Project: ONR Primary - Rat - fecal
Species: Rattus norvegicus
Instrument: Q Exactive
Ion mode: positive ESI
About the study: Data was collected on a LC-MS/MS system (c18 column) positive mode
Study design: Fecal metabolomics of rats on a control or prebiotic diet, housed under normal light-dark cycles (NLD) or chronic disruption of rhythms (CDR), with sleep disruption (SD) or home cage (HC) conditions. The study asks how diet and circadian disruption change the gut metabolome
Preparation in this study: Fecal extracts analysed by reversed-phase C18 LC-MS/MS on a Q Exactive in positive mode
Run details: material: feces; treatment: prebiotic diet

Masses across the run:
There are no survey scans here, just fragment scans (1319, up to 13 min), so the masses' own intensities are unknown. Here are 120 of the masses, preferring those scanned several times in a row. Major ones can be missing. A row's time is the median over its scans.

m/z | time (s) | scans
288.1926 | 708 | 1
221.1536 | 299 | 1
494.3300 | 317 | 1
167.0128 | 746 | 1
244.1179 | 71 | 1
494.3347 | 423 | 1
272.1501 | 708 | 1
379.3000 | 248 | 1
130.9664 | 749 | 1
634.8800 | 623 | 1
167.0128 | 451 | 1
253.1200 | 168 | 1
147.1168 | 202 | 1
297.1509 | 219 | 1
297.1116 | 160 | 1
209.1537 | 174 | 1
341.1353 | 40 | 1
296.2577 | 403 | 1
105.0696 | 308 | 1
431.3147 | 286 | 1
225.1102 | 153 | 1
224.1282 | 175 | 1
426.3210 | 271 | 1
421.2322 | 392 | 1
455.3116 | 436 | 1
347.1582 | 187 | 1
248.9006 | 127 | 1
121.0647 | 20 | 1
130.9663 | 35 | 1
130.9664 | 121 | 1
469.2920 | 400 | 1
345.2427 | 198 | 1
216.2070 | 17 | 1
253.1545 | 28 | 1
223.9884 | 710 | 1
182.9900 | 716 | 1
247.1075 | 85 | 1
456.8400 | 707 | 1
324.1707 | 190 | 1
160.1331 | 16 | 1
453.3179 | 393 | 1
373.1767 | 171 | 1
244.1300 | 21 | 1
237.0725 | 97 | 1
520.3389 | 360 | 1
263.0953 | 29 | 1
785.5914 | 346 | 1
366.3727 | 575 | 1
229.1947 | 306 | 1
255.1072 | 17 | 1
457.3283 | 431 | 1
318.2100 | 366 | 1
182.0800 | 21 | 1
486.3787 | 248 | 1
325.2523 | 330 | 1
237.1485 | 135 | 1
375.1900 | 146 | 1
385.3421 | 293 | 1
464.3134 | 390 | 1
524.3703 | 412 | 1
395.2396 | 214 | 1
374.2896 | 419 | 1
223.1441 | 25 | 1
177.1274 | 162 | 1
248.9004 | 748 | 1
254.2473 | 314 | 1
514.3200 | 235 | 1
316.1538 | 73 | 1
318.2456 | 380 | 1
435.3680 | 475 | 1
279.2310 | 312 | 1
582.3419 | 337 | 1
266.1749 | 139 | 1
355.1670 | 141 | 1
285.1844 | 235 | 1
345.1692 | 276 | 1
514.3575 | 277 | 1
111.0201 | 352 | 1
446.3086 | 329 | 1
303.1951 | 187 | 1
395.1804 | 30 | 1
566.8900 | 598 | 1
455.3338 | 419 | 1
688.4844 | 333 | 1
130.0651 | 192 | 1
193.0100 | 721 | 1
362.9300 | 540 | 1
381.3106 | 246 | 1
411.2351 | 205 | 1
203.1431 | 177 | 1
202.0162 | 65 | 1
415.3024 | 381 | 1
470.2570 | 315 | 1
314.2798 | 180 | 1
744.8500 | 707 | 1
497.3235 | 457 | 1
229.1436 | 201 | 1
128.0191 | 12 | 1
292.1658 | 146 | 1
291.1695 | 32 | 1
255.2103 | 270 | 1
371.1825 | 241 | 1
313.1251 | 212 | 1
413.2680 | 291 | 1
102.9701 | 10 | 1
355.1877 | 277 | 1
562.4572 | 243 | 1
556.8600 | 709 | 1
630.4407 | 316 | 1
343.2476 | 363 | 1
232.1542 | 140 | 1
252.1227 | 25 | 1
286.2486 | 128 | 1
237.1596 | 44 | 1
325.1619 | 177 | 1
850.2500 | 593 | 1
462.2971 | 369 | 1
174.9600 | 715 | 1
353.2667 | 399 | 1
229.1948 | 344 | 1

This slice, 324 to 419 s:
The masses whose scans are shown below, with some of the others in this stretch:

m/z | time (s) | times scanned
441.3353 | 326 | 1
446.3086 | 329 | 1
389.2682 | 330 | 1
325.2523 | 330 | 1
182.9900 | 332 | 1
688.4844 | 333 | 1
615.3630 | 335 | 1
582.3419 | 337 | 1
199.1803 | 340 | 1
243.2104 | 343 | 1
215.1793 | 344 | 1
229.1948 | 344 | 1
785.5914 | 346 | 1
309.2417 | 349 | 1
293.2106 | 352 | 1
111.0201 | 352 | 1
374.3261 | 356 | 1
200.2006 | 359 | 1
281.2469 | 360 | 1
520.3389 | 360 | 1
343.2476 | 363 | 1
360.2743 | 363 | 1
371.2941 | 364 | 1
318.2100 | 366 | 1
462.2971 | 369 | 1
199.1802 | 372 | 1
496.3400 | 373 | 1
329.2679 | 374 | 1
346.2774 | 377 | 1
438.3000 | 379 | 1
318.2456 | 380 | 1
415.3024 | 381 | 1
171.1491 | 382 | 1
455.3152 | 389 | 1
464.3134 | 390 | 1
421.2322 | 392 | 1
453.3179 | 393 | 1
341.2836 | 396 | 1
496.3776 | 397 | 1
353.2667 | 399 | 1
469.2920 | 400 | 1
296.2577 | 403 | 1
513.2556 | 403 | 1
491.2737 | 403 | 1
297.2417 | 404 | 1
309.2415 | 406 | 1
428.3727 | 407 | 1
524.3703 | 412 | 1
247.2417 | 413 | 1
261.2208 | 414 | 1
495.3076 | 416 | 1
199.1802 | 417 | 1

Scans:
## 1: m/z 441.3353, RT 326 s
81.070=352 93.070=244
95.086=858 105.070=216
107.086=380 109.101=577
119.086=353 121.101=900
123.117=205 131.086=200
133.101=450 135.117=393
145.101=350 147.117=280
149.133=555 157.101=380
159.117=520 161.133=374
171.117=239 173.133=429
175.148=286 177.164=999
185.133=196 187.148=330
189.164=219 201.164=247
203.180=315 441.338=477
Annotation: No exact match. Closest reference: Obeticholic acid, CCC1C(O)C2C3CCC(C(C)CCC(=O)O)C3(C)CCC2C2(C)CCC(O)CC12 ([M+H-2H2O]+ 385.3101), shifted by +56.0262 (+C3H4O). (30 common, 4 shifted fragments) That gives C29H45O3+. The link is tentative.
Peaks:
- 441.338 C29H45O3+ precursor
- 203.180 C15H23+
- 201.164 C15H21+
- 189.164 C14H21+
- 187.148 C14H19+
- 185.133 C14H17+
- 177.164 C13H21+
- 175.148 C13H19+
- 173.133 C13H17+
- 161.133 C12H17+
- 159.117 C12H15+
- 149.133 C11H17+
- 147.117 C11H15+
- 145.101 C11H13+
- 135.117 C10H15+
- 133.101 C10H13+
- 131.086 C10H11+
- 123.117 C9H15+
- 121.101 C9H13+
- 119.086 C9H11+
- 109.101 C8H13+
- 107.086 C8H11+
- 105.070 C8H9+
- 95.086 C7H11+
- 93.070 C7H9+
- 81.070 C6H9+

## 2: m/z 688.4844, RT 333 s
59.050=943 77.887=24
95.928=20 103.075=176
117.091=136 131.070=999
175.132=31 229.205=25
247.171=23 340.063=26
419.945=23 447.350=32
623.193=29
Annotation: Likely formula C33H66O13 ([M+NH4]+, ion C33H70NO13+). Likely class: Organooxygen compounds.
Ranked candidates for C33H66O13 [M+NH4]+:
- CC(O)COC(C)COC(C)COC(C)COC(C)COC(C)COC(C)COC(C)COC(C)COC(C)COC(C)C(=O)O (in silico): 0.10
- CC(O)COC(C)COC(C)COC(C)COC(C)COC(C)COC(C)COC(C)COC(C)COC(C)COCCC(=O)O: 0.08
- something else: 0.82
Peaks:
- 131.070 C6H11O3+
- 117.091 C6H13O2+
- 103.075 C5H11O2+
- 59.050 C3H7O+

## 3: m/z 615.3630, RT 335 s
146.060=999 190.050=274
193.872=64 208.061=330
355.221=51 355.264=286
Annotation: Tentative composition C34H51N2O8+. Likely class: Steroids and steroid derivatives.
Peaks:
- 355.264 C24H35O2+
- 208.061 C10H10NO4+
- 190.050 C10H8NO3+
- 146.060 C9H8NO+

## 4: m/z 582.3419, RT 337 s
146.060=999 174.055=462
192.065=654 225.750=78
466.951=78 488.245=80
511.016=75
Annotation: Likely formula C34H47NO7 ([M+H]+, ion C34H48NO7+). Likely class: Steroids and steroid derivatives.
Ranked candidates for C34H47NO7 [M+H]+:
- CC(CCC(=O)O)C1CCC2C3C(O)CC4CC(OC(=O)CC5C(=O)Nc6ccccc65)CCC4(C)C3CC(O)C12C (in silico): 0.17
- something else: 0.83
Peaks:
- 192.065 C10H10NO3+
- 174.055 C10H8NO2+
- 146.060 C9H8NO+

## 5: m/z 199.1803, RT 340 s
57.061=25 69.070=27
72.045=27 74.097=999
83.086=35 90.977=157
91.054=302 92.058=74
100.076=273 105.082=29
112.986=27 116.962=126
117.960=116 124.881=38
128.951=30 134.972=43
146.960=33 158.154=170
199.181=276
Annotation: Likely formula C11H22N2O ([M+H]+, ion C11H23N2O+). Likely class: Organic carbonic acids and derivatives.
Ranked candidates for C11H22N2O [M+H]+:
- 3-cyclohexyl-1,1-diethylurea, CCN(CC)C(=O)NC1CCCCC1: 0.38
- something else: 0.62
Peaks:
- 199.181 C11H23N2O+ precursor
- 158.154 C9H20NO+ loss of C2H3N
- 100.076 C5H10NO+ loss of C6H13N
- 91.054 C7H7+
- 74.097 C4H12N+

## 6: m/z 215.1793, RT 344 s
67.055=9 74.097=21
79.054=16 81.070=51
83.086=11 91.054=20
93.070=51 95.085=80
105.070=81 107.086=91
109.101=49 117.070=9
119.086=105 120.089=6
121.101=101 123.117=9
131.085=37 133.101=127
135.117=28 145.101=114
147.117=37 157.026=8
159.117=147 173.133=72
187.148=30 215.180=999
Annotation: Ion formula C16H23+; adduct and structure open.
Peaks:
- 215.180 C16H23+ precursor
- 187.148 C14H19+ loss of C2H4
- 173.133 C13H17+ loss of C3H6
- 159.117 C12H15+ loss of C4H8
- 147.117 C11H15+ loss of C5H8
- 145.101 C11H13+ loss of C5H10
- 135.117 C10H15+ loss of C6H8
- 133.101 C10H13+ loss of C6H10
- 131.085 C10H11+ loss of C6H12
- 123.117 C9H15+ loss of C7H8
- 121.101 C9H13+ loss of C7H10
- 119.086 C9H11+ loss of C7H12
- 117.070 C9H9+ loss of C7H14
- 109.101 C8H13+
- 107.086 C8H11+
- 105.070 C8H9+
- 95.085 C7H11+
- 93.070 C7H9+
- 91.054 C7H7+
- 83.086 C6H11+
- 81.070 C6H9+
- 79.054 C6H7+
- 67.055 C5H7+

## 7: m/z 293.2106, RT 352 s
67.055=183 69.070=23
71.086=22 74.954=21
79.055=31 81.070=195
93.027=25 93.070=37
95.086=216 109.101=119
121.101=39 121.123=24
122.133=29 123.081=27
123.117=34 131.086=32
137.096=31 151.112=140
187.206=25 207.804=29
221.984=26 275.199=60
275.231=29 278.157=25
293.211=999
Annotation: Tentative composition C18H29O3+.
Peaks:
- 293.211 C18H29O3+ precursor
- 151.112 C10H15O+
- 137.096 C9H13O+
- 131.086 C10H11+
- 123.117 C9H15+
- 123.081 C8H11O+
- 121.101 C9H13+
- 109.101 C8H13+
- 95.086 C7H11+
- 93.070 C7H9+
- 81.070 C6H9+
- 79.055 C6H7+
- 71.086 C5H11+
- 69.070 C5H9+
- 67.055 C5H7+

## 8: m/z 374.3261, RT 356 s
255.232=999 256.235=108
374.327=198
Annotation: [M]+ of C21H44NO4; probably bis(2-hydroxyethyl)-methyl-(2-tetradecanoyloxyethyl)azanium, CCCCCCCCCCCCCC(=O)OCC[N+](C)(CCO)CCO or a near isomer.
Peaks:
- 374.327 C21H44NO4+ precursor
- 255.232 C16H31O2+

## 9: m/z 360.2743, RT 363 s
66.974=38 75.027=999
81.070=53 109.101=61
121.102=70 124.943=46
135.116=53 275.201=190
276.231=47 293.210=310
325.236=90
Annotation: Tentative composition C19H38NO5+. Much of the strong signal is not assigned to this ion.

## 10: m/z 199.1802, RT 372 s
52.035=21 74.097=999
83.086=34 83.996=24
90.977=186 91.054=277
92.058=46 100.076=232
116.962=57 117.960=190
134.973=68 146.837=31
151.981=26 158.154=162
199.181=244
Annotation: Likely formula C11H22N2O ([M+H]+, ion C11H23N2O+). Likely class: Organic carbonic acids and derivatives.
Ranked candidates for C11H22N2O [M+H]+:
- 3-cyclohexyl-1,1-diethylurea, CCN(CC)C(=O)NC1CCCCC1: 0.38
- something else: 0.62
Peaks:
- 199.181 C11H23N2O+ precursor
- 158.154 C9H20NO+ loss of C2H3N
- 100.076 C5H10NO+ loss of C6H13N
- 91.054 C7H7+
- 74.097 C4H12N+

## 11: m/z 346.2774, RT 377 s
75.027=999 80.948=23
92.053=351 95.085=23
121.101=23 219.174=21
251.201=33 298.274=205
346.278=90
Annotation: Neutral losses: CH4S to 298.274. Ranked ion formulas (unconfirmed): C19H40NO2S+ 0.22.

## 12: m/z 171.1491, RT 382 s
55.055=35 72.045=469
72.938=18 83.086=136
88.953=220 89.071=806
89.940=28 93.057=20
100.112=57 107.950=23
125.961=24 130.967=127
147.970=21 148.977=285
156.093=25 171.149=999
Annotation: Ion formula C9H19N2O+; adduct and structure open.
Ranked candidates for C9H18N2O [M+H]+:
- 3-Cyclohexyl-1,1-dimethylurea, CN(C)C(=O)NC1CCCCC1: 0.37
- something else: 0.63
Peaks:
- 171.149 C9H19N2O+ precursor
- 100.112 C6H14N+ loss of C3H5NO
- 89.071 C3H9N2O+ loss of C6H10
- 83.086 C6H11+ loss of C3H8N2O
- 72.045 C3H6NO+ loss of C6H13N
- 55.055 C4H7+

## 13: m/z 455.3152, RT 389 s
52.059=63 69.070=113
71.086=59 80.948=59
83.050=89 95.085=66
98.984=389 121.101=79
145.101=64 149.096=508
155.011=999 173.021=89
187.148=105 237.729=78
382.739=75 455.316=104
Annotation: Ion formula C29H43O4+; adduct and structure open. This scan alone may not settle the call. Much of the strong signal is not assigned to this ion.

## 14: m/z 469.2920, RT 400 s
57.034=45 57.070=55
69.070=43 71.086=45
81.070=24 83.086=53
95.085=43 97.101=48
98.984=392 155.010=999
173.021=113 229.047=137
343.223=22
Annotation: Lipid LPG O-16:1 (C22H45O8P, [M+H]+); chains and positions are not fixed.
Peaks:
- 229.047 C6H14O7P+
- 173.021 C3H10O6P+
- 155.010 C3H8O5P+
- 98.984 H4O4P+
- 97.101 C7H13+
- 95.085 C7H11+
- 83.086 C6H11+
- 71.086 C5H11+
- 69.070 C5H9+
- 57.070 C4H9+
- 57.034 C3H5O+

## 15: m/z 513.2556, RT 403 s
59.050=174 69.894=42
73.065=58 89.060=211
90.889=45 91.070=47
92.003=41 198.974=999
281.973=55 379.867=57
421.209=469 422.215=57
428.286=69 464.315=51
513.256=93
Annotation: Comes out with scan 14, and the two masses fit one molecule, C22H45O8P, as [M+H]+ there and [M+2Na-H]+ here. Going by this scan only: Low-mass fragments fit 89.060 C4H9O2+, 73.065 C4H9O+, 59.050 C3H7O+. Commonly read as 89.060 (polyethylene glycol unit), though other structures fit.

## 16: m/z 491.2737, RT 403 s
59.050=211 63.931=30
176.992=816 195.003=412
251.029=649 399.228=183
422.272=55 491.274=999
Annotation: Comes out with scan 14, and together they fit one molecule, C22H45O8P, as [M+H]+ there and [M+Na]+ here. A weak lead: LPG O-16:1, C22H45O8P, [M+Na]+.
Peaks:
- 491.274 C22H45NaO8P+ precursor
- 399.228 C19H37NaO5P+ loss of C3H8O3
- 251.029 C6H13NaO7P+
- 195.003 C3H9NaO6P+
- 176.992 C3H7NaO5P+
- 59.050 C3H7O+

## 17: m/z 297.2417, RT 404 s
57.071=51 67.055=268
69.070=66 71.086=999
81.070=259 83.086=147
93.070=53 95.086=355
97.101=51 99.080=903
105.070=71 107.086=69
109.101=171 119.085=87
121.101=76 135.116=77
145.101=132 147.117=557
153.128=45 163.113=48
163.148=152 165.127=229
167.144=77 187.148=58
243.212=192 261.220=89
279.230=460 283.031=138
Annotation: Ion formula C18H33O3+; adduct and structure open.
Peaks:
- 243.212 C18H27+ loss of 3 H2O
- 167.144 C11H19O+
- 165.127 C11H17O+
- 163.148 C12H19+
- 153.128 C10H17O+
- 147.117 C11H15+
- 145.101 C11H13+
- 135.116 C10H15+
- 121.101 C9H13+
- 119.085 C9H11+
- 109.101 C8H13+
- 107.086 C8H11+
- 105.070 C8H9+
- 99.080 C6H11O+
- 97.101 C7H13+
- 95.086 C7H11+
- 93.070 C7H9+
- 83.086 C6H11+
- 81.070 C6H9+
- 71.086 C5H11+
- 69.070 C5H9+
- 67.055 C5H7+
- 57.071 C4H9+

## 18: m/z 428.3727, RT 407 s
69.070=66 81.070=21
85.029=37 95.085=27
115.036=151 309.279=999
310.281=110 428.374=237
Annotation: [M]+ of C25H50NO4; a weak lead is CCCCCCCCC=CCCCCCCCC(=O)OCC[N+](C)(CCO)CCO or something close to it.
Peaks:
- 428.374 C25H50NO4+ precursor
- 309.279 C20H37O2+
- 69.070 C5H9+

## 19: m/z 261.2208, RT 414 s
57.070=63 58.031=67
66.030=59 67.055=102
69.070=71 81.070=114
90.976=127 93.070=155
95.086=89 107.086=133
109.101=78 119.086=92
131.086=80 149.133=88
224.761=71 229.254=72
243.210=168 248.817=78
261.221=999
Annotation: Ion formula C18H29O+; adduct and structure open.
Peaks:
- 261.221 C18H29O+ precursor
- 243.210 C18H27+ loss of H2O
- 149.133 C11H17+
- 131.086 C10H11+
- 119.086 C9H11+
- 109.101 C8H13+
- 107.086 C8H11+
- 95.086 C7H11+
- 93.070 C7H9+
- 81.070 C6H9+
- 69.070 C5H9+
- 67.055 C5H7+
- 57.070 C4H9+

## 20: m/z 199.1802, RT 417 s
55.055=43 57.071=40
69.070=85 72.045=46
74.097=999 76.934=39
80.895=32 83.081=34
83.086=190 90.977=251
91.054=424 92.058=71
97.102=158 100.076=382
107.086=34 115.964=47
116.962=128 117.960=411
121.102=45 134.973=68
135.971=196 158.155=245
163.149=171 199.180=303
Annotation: Likely formula C11H22N2O ([M+H]+, ion C11H23N2O+). Likely class: Organic carbonic acids and derivatives.
Ranked candidates for C11H22N2O [M+H]+:
- 3-cyclohexyl-1,1-diethylurea, CCN(CC)C(=O)NC1CCCCC1: 0.38
- something else: 0.62
Peaks:
- 199.180 C11H23N2O+ precursor
- 158.155 C9H20NO+ loss of C2H3N
- 121.102 C9H13+
- 100.076 C5H10NO+ loss of C6H13N
- 97.102 C7H13+
- 91.054 C7H7+
- 83.086 C6H11+
- 74.097 C4H12N+
- 72.045 C3H6NO+
- 69.070 C5H9+
- 55.055 C4H7+

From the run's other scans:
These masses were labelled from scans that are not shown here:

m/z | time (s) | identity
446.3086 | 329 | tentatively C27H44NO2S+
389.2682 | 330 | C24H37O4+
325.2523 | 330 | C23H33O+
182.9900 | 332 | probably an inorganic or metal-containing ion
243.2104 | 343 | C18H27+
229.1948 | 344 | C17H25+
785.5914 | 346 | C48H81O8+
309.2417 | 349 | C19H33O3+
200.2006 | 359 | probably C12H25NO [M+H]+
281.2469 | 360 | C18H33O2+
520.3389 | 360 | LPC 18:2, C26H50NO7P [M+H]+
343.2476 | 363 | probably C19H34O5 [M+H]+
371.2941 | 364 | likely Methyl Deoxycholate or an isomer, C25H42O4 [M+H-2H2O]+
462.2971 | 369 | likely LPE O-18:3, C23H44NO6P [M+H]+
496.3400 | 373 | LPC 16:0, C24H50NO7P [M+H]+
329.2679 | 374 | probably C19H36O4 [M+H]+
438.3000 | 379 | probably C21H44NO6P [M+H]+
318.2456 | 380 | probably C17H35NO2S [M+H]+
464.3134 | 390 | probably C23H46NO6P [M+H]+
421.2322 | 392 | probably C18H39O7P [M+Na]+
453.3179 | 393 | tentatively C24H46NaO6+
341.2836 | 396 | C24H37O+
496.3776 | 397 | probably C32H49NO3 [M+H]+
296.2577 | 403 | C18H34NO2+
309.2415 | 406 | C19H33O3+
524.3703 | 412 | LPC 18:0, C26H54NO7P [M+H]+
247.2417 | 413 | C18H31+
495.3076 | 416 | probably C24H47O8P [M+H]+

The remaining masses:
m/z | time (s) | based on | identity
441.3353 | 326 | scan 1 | C29H45O3+
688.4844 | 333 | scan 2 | probably C33H66O13 [M+NH4]+
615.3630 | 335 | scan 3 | tentatively C34H51N2O8+
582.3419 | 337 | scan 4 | probably C34H47NO7 [M+H]+
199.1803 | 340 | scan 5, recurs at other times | probably C11H22N2O [M+H]+ (perhaps background, or a peak's tail)
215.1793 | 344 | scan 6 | C16H23+
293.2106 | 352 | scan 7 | tentatively C18H29O3+
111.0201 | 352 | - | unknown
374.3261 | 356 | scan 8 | likely bis(2-hydroxyethyl)-methyl-(2-tetradecanoyloxyethyl)azanium or an isomer, C21H44NO4 [M]+, usually a lab contaminant
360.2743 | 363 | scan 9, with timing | probably [M+NH4]+ of the molecule that gives 343.2476 (C19H34O5)
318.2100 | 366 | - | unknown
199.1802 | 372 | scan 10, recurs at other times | probably C11H22N2O [M+H]+ (perhaps background, or a peak's tail)
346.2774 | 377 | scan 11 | unknown
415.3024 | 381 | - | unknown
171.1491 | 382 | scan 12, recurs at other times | C9H19N2O+ (perhaps background, or a peak's tail)
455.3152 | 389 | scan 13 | probably C29H43O4+ (the spectrum may be mixed)
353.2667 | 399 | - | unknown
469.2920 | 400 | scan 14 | LPG O-16:1, C22H45O8P [M+H]+
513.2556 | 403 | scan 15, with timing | probably [M+2Na-H]+ of the molecule that gives 469.2920 (LPG O-16:1)
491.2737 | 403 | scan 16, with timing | probably [M+Na]+ of the molecule that gives 469.2920 (LPG O-16:1)
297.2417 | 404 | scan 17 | C18H33O3+
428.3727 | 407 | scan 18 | tentatively CCCCCCCCC=CCCCCCCCC(=O)OCC[N+](C)(CCO)CCO or an isomer, C25H50NO4 [M]+, usually a lab contaminant
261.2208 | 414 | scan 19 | C18H29O+
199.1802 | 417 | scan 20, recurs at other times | probably C11H22N2O [M+H]+ (perhaps background, or a peak's tail)

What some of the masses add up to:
- At 363 s, 2 masses probably come from one molecule, C19H34O5: 343.2476 [M+H]+ and 360.2743 [M+NH4]+.
- At 400 s, 3 masses probably come from one molecule, LPG O-16:1 (C22H45O8P): 469.2920 [M+H]+, 491.2737 [M+Na]+ and 513.2556 [M+2Na-H]+.